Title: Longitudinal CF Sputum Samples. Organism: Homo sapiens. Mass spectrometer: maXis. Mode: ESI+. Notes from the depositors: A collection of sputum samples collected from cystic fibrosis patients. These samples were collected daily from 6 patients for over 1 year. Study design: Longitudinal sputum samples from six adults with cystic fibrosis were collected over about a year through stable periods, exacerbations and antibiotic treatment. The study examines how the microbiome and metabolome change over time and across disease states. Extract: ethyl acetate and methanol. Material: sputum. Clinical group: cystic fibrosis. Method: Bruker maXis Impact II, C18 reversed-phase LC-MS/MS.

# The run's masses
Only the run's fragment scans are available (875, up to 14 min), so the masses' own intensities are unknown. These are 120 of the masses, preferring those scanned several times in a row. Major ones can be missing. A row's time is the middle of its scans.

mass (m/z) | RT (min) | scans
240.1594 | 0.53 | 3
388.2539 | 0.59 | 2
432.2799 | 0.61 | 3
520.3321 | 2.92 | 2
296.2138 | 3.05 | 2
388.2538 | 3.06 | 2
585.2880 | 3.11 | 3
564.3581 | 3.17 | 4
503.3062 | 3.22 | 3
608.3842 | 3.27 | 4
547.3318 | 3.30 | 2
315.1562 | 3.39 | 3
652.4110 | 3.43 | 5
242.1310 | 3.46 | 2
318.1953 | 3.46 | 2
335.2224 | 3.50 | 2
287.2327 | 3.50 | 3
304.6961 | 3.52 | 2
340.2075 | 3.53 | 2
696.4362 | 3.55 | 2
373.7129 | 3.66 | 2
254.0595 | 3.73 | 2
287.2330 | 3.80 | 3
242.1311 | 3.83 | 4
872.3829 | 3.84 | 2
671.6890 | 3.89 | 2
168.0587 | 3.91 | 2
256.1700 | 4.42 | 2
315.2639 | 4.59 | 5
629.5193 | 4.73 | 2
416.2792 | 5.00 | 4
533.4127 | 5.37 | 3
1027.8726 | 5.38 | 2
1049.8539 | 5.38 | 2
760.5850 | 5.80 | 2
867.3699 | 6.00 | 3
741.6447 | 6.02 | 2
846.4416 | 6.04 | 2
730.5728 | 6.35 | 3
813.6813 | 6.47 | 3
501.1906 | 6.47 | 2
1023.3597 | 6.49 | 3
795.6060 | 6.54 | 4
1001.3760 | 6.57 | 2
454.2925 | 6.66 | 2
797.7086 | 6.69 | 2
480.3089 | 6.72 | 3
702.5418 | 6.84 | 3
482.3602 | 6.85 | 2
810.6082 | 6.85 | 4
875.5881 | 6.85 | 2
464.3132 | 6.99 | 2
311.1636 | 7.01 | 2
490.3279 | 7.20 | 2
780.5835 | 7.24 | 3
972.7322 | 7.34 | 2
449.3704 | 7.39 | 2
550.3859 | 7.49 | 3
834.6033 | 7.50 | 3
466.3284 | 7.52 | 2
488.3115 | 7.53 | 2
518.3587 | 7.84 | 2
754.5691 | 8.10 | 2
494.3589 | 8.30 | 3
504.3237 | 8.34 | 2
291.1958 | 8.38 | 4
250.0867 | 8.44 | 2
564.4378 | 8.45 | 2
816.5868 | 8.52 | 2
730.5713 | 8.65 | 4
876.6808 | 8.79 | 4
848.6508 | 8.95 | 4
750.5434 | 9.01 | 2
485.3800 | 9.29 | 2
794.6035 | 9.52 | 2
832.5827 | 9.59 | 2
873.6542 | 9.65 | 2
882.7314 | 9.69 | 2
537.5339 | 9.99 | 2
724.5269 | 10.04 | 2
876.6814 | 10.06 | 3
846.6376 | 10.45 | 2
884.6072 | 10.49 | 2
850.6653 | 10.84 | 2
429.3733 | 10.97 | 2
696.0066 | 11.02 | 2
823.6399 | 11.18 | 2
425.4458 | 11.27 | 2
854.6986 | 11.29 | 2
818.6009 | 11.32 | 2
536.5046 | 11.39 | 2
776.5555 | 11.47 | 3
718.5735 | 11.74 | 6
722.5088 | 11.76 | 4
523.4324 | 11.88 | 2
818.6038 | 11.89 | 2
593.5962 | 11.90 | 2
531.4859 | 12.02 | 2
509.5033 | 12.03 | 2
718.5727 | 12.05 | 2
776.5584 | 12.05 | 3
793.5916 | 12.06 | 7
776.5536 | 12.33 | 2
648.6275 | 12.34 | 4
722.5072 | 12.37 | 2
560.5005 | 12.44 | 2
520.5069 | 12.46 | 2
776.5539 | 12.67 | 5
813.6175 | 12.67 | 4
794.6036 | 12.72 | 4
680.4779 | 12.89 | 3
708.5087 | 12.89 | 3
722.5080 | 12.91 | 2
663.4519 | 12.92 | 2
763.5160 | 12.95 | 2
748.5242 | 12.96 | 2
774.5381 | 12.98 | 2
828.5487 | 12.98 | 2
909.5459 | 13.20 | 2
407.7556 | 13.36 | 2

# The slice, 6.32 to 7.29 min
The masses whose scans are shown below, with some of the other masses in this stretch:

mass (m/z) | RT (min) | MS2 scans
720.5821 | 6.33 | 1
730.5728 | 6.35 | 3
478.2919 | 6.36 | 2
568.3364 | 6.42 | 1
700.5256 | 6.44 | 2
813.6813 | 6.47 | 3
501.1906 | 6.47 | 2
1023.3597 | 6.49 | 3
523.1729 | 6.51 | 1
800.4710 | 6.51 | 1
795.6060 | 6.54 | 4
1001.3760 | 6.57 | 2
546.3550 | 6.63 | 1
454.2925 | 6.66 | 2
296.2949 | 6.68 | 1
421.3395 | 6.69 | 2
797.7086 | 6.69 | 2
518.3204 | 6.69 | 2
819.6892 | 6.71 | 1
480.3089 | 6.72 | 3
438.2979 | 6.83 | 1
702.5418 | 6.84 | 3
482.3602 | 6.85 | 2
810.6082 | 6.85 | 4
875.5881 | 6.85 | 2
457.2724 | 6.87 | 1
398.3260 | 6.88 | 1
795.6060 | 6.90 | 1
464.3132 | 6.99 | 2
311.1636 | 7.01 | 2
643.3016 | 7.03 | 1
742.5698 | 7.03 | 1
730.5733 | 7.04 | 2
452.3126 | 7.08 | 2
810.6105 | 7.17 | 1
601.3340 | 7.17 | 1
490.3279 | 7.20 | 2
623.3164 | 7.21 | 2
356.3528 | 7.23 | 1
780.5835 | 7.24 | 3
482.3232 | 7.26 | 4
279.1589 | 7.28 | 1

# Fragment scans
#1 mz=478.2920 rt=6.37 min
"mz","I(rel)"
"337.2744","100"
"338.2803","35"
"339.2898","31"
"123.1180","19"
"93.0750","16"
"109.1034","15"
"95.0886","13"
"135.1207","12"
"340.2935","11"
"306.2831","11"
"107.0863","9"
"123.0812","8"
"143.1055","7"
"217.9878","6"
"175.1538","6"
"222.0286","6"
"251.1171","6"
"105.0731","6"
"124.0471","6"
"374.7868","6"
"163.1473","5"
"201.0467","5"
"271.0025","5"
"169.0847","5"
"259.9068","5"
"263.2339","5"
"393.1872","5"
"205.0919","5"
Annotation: Fragments are those of a lysophosphatidylethanolamine. Mass fits LPE 18:2, C23H44NO7P, as [M+H]+. The chain is known only by its carbons and double bonds.

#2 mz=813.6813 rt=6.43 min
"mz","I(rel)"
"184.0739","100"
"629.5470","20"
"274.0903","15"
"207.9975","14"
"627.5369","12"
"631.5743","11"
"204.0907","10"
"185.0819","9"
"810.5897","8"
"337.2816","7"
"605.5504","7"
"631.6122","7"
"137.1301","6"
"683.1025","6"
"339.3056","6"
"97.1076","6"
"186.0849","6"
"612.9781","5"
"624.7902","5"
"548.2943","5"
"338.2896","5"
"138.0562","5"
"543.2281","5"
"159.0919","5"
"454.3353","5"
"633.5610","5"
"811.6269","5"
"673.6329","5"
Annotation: [M+H]+ of SM 42:2;O2, C47H93N2O6P (rule-based lipid annotation). Sum composition; the individual chains are not resolved.

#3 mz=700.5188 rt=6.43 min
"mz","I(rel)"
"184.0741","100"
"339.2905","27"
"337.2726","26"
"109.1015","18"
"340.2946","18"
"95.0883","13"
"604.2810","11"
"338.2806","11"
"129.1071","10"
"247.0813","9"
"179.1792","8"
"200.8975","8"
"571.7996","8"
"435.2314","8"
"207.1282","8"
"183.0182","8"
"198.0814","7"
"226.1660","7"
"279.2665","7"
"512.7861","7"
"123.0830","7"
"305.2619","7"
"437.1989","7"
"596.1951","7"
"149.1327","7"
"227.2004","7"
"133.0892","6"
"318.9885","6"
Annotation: Fragments with one fitting formula: 149.1327 C11H17+, 109.1015 C8H13+.

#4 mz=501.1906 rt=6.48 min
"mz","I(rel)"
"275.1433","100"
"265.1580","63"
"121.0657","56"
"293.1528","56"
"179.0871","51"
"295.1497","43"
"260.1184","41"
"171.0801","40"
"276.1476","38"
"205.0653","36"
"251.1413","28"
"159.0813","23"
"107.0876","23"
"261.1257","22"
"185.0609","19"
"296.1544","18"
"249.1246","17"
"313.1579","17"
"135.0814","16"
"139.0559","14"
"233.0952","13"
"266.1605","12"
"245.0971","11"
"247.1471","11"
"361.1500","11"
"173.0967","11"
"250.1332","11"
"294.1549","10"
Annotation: Putatively Fluticasone propionate (C25H31F3O5S, [M+H]+): CCC(=O)OC1(C(=O)SCF)C(C)CC2C3CC(F)C4=CC(=O)C=CC4(C)C3(F)C(O)CC21C

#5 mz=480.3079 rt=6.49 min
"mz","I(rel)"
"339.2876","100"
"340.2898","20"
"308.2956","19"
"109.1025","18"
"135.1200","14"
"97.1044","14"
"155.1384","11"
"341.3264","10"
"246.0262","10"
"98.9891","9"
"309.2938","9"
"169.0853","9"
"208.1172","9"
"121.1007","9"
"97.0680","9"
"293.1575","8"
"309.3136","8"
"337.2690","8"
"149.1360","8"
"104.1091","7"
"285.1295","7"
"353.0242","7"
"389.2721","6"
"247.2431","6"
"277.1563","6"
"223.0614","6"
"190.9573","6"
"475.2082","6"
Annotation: Composition C23H47NO7P+; not identified further.

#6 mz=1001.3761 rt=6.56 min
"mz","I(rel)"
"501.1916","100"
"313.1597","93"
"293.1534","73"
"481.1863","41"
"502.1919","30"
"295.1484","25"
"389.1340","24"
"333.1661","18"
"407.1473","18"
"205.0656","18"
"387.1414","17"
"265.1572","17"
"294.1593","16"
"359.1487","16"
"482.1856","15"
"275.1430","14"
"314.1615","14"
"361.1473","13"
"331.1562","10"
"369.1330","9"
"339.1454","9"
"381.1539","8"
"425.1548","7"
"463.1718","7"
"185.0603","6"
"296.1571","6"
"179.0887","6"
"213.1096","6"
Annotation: Best ion formula, uncertain: C50H63F6O10S2+.

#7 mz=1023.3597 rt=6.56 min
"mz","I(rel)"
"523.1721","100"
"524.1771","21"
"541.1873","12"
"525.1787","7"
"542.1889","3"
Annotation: Appears at about the same time as scan 4, and together they fit one molecule, C25H31F3O5S, as [M+H]+ there and [2M+Na]+ here. So this ion is probably C50H62F6NaO10S2+.

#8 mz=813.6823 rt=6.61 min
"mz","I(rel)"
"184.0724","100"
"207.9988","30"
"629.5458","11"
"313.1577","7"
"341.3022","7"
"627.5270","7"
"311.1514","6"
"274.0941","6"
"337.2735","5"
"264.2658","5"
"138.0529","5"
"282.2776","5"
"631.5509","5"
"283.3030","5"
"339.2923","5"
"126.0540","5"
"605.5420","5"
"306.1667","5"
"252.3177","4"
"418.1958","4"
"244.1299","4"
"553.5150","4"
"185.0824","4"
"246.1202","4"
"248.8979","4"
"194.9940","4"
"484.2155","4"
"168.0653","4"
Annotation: Best ion formula, uncertain: C47H94N2O6P+.

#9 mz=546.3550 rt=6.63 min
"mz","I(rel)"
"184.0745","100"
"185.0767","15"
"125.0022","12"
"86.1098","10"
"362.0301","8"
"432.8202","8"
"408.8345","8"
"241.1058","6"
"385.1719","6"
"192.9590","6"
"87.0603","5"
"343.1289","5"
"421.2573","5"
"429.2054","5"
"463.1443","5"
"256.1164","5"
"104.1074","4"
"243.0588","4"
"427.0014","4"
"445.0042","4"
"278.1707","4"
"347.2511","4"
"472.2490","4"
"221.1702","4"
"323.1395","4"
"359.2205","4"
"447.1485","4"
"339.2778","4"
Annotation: Lipid: LPC 20:3 (C28H52NO7P, [M+H]+). The chain is known only by its carbons and double bonds.

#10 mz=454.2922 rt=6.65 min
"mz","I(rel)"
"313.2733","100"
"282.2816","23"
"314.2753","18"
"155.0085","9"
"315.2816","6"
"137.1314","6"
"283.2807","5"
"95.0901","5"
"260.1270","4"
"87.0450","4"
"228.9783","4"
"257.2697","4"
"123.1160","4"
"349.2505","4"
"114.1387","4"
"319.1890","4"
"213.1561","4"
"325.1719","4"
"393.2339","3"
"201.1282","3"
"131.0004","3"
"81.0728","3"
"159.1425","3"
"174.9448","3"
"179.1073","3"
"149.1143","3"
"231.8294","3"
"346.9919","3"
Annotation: LPE 16:0, C21H44NO7P, [M+H]+; lysophosphatidylethanolamine by its class-specific fragments. Branching and the place of the chain on the backbone are not determined.

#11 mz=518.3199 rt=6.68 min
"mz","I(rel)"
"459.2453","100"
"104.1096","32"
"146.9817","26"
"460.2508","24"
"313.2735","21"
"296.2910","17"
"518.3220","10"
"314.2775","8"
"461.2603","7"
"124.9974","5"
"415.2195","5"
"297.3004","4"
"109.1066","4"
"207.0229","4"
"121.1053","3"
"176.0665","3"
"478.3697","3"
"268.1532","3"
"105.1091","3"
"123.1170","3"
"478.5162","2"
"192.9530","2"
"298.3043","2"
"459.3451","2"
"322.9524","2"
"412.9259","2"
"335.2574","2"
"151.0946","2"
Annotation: Composition C24H50NNaO7P+; not identified further. This scan alone may not settle the call.

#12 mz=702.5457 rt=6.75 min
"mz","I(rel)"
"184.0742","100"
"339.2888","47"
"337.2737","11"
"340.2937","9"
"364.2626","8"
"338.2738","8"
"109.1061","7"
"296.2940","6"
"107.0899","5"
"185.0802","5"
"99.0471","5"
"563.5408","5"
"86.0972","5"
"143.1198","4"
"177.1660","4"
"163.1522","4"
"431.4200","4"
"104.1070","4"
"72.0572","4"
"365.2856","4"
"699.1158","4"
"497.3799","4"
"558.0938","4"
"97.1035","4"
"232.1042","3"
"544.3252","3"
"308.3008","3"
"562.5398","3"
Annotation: Best ion formula, uncertain: C39H77NO7P+. Likely class: Glycerophospholipids.

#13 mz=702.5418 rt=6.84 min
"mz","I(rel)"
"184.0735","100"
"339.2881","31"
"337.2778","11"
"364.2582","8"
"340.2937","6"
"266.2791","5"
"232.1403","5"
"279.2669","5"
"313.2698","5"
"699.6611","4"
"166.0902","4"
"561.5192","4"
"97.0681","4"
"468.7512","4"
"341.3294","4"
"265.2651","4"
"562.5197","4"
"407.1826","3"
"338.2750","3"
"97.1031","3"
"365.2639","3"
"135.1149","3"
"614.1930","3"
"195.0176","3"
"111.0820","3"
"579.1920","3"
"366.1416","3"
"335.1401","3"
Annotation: Composition C39H77NO7P+; not identified further. This scan alone may not settle the call.

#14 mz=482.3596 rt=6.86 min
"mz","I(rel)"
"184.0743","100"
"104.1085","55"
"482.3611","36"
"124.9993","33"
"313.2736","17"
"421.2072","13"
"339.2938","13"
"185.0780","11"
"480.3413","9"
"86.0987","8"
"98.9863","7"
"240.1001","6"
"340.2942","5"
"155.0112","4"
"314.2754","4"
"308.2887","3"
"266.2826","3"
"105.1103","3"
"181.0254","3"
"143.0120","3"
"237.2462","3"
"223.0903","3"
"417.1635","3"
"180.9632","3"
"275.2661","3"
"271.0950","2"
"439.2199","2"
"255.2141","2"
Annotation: Tentatively the lipid LPC O-16:0 (C24H52NO6P, [M+H]+). Another ion of the same compound would help confirm this.

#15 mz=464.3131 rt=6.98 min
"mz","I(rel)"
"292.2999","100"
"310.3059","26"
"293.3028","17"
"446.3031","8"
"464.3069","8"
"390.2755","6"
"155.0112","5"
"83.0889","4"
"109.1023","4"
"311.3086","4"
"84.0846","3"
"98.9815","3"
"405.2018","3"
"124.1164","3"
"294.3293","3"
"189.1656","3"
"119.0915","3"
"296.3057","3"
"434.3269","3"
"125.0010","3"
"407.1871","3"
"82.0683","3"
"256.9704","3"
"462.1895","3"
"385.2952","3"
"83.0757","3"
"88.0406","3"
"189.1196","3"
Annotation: Composition C23H47NO6P+; not identified further. This scan alone may not settle the call.

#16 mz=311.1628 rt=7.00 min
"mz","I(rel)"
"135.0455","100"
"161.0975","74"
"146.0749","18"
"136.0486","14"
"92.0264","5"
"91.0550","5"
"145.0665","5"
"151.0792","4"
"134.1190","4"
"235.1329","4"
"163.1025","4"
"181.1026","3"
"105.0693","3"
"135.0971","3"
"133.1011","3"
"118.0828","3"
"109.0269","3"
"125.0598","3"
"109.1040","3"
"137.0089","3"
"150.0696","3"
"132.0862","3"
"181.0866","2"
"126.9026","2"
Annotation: [M+H]+ of C20H22O3; best candidate, uncertain: Avobenzone, COc1ccc(C(=O)CC(=O)c2ccc(C(C)(C)C)cc2)cc1.
Possible structures for C20H22O3 [M+H]+ (probability):
Avobenzone, COc1ccc(C(=O)CC(=O)c2ccc(C(C)(C)C)cc2)cc1 0.65
none of these 0.35

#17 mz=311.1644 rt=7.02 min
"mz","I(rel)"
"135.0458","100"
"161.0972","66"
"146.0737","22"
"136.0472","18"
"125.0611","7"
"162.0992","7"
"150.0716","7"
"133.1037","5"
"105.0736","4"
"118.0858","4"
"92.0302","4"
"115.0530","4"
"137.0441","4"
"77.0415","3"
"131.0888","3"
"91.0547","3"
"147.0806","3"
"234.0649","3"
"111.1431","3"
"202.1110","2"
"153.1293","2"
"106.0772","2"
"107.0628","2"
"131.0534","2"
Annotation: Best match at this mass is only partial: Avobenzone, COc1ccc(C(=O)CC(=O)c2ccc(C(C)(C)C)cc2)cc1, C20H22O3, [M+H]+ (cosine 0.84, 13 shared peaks). Fragments with one fitting formula: 125.0611 C7H9O2+.

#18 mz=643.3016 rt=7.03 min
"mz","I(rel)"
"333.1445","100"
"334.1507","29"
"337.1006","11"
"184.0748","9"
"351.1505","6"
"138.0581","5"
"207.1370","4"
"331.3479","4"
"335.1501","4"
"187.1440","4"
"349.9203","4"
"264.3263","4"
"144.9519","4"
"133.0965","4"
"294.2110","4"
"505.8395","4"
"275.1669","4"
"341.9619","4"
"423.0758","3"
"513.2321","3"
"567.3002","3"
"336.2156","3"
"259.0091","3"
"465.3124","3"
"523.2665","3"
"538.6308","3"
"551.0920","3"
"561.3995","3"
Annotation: Comes out with scan 16, and together they fit one molecule, C20H22O3, as [M+H]+ there and [2M+Na]+ here. So this ion is probably C40H44NaO6+.

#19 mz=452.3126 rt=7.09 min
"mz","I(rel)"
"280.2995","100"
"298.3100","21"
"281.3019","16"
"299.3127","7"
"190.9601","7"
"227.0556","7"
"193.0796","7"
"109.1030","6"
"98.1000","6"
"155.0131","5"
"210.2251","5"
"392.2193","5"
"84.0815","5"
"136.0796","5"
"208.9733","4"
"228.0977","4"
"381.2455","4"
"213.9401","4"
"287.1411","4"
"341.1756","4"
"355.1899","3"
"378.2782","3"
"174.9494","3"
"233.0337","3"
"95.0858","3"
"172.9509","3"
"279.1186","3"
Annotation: Best ion formula, uncertain: C22H47NO6P+. This scan alone may not settle the call.

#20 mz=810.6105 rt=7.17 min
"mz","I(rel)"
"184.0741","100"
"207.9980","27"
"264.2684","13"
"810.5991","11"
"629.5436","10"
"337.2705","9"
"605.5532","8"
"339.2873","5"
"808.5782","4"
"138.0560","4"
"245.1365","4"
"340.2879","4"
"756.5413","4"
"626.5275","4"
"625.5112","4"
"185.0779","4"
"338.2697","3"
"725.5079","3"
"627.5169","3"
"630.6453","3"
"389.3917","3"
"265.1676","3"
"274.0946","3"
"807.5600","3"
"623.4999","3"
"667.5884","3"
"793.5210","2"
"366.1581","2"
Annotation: Tentatively the lipid SM 40:6;O3 (C45H81N2O7P, [M+NH4]+).

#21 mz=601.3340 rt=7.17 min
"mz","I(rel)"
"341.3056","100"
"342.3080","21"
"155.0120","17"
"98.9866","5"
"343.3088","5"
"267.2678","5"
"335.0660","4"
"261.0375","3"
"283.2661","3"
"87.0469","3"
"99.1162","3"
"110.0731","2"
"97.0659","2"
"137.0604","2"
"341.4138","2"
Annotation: Tentatively the lipid LPI 18:0 (C27H53O12P, [M+H]+).

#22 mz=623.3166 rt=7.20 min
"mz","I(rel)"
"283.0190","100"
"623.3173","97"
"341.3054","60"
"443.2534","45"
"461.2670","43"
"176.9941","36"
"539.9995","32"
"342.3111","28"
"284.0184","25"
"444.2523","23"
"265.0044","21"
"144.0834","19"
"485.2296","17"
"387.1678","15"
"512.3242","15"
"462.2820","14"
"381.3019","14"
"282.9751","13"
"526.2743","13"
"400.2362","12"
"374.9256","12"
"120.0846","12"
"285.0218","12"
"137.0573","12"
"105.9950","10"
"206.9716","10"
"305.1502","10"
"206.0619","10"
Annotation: Elutes with scan 21, and together they fit one molecule, C27H53O12P, as [M+H]+ there and [M+Na]+ here. That would make the ion C27H53NaO12P+.

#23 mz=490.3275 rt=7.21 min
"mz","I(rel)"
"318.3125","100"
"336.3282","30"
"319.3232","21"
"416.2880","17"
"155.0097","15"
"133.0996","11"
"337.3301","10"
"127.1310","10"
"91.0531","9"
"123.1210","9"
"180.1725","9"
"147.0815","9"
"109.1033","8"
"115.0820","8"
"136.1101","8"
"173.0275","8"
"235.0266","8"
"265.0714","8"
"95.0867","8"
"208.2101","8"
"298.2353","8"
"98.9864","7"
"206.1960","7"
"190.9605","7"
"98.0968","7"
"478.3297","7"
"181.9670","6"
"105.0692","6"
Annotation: Composition C25H49NO6P+; not identified further. This scan alone may not settle the call.

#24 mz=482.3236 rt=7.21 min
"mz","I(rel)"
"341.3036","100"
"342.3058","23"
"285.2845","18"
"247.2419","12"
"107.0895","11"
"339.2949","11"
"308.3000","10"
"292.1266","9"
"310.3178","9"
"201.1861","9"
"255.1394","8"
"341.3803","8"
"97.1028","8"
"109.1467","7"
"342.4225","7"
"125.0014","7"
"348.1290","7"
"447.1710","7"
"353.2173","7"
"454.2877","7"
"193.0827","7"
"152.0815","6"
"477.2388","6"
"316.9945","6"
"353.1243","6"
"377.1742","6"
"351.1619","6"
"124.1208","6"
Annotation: Best ion formula, uncertain: C23H49NO7P+. Another ion of the same compound would help confirm this.

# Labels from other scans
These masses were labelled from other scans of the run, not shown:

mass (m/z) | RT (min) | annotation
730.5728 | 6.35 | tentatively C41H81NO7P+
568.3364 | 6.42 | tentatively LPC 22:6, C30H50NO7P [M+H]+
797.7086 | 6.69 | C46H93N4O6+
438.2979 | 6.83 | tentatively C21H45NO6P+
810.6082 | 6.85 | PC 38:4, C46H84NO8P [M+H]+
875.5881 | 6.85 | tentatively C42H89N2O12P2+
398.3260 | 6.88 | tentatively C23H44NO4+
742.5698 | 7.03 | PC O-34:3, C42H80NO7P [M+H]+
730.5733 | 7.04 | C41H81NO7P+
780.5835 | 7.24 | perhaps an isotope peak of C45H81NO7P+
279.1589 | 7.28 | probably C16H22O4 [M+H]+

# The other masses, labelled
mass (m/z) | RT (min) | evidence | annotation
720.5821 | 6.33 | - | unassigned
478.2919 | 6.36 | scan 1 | LPE 18:2, C23H44NO7P [M+H]+
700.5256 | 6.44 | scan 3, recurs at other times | unassigned (perhaps background, or a peak's tail)
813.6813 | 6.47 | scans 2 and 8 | SM 42:2;O2, C47H93N2O6P [M+H]+
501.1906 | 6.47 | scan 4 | putatively Fluticasone propionate, C25H31F3O5S [M+H]+
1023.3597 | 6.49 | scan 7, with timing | probably [2M+Na]+ of the molecule that gives 501.1906 (putatively Fluticasone propionate)
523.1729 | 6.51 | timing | probably [M+Na]+ of the molecule that gives 501.1906 (putatively Fluticasone propionate)
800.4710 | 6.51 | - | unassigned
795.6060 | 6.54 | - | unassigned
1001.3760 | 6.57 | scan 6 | tentatively C50H63F6O10S2+
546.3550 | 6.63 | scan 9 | LPC 20:3, C28H52NO7P [M+H]+
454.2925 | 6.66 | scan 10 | LPE 16:0, C21H44NO7P [M+H]+
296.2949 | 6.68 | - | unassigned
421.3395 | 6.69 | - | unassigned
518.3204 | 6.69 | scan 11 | probably C24H50NNaO7P+
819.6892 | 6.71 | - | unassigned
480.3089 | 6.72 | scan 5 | probably C23H47NO7P+
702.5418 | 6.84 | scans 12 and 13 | tentatively C39H77NO7P+
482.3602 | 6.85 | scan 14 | tentatively LPC O-16:0, C24H52NO6P [M+H]+
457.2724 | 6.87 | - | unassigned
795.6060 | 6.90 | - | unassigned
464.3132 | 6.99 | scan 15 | probably C23H47NO6P+
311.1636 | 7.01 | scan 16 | tentatively Avobenzone, C20H22O3 [M+H]+
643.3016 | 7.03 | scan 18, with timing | probably [2M+Na]+ of the molecule that gives 311.1636 (tentatively Avobenzone)
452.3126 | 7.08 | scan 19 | tentatively C22H47NO6P+
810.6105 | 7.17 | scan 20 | tentatively SM 40:6;O3, C45H81N2O7P [M+NH4]+
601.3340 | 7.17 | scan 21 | tentatively LPI 18:0, C27H53O12P [M+H]+
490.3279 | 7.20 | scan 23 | probably C25H49NO6P+
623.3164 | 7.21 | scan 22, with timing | probably [M+Na]+ of the molecule that gives 601.3340 (tentatively LPI 18:0)
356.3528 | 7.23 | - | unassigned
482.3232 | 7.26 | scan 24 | tentatively C23H49NO7P+

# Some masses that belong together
- At 6.47 min, 3 masses probably come from one molecule, putatively Fluticasone propionate (C25H31F3O5S): 501.1906 [M+H]+, 523.1729 [M+Na]+ and 1023.3597 [2M+Na]+.
- At 7.01 min, 2 masses probably come from one molecule, tentatively Avobenzone (C20H22O3): 311.1636 [M+H]+ and 643.3016 [2M+Na]+.
- At 7.17 min, 2 masses probably come from one molecule, tentatively LPI 18:0 (C27H53O12P): 601.3340 [M+H]+ and 623.3164 [M+Na]+.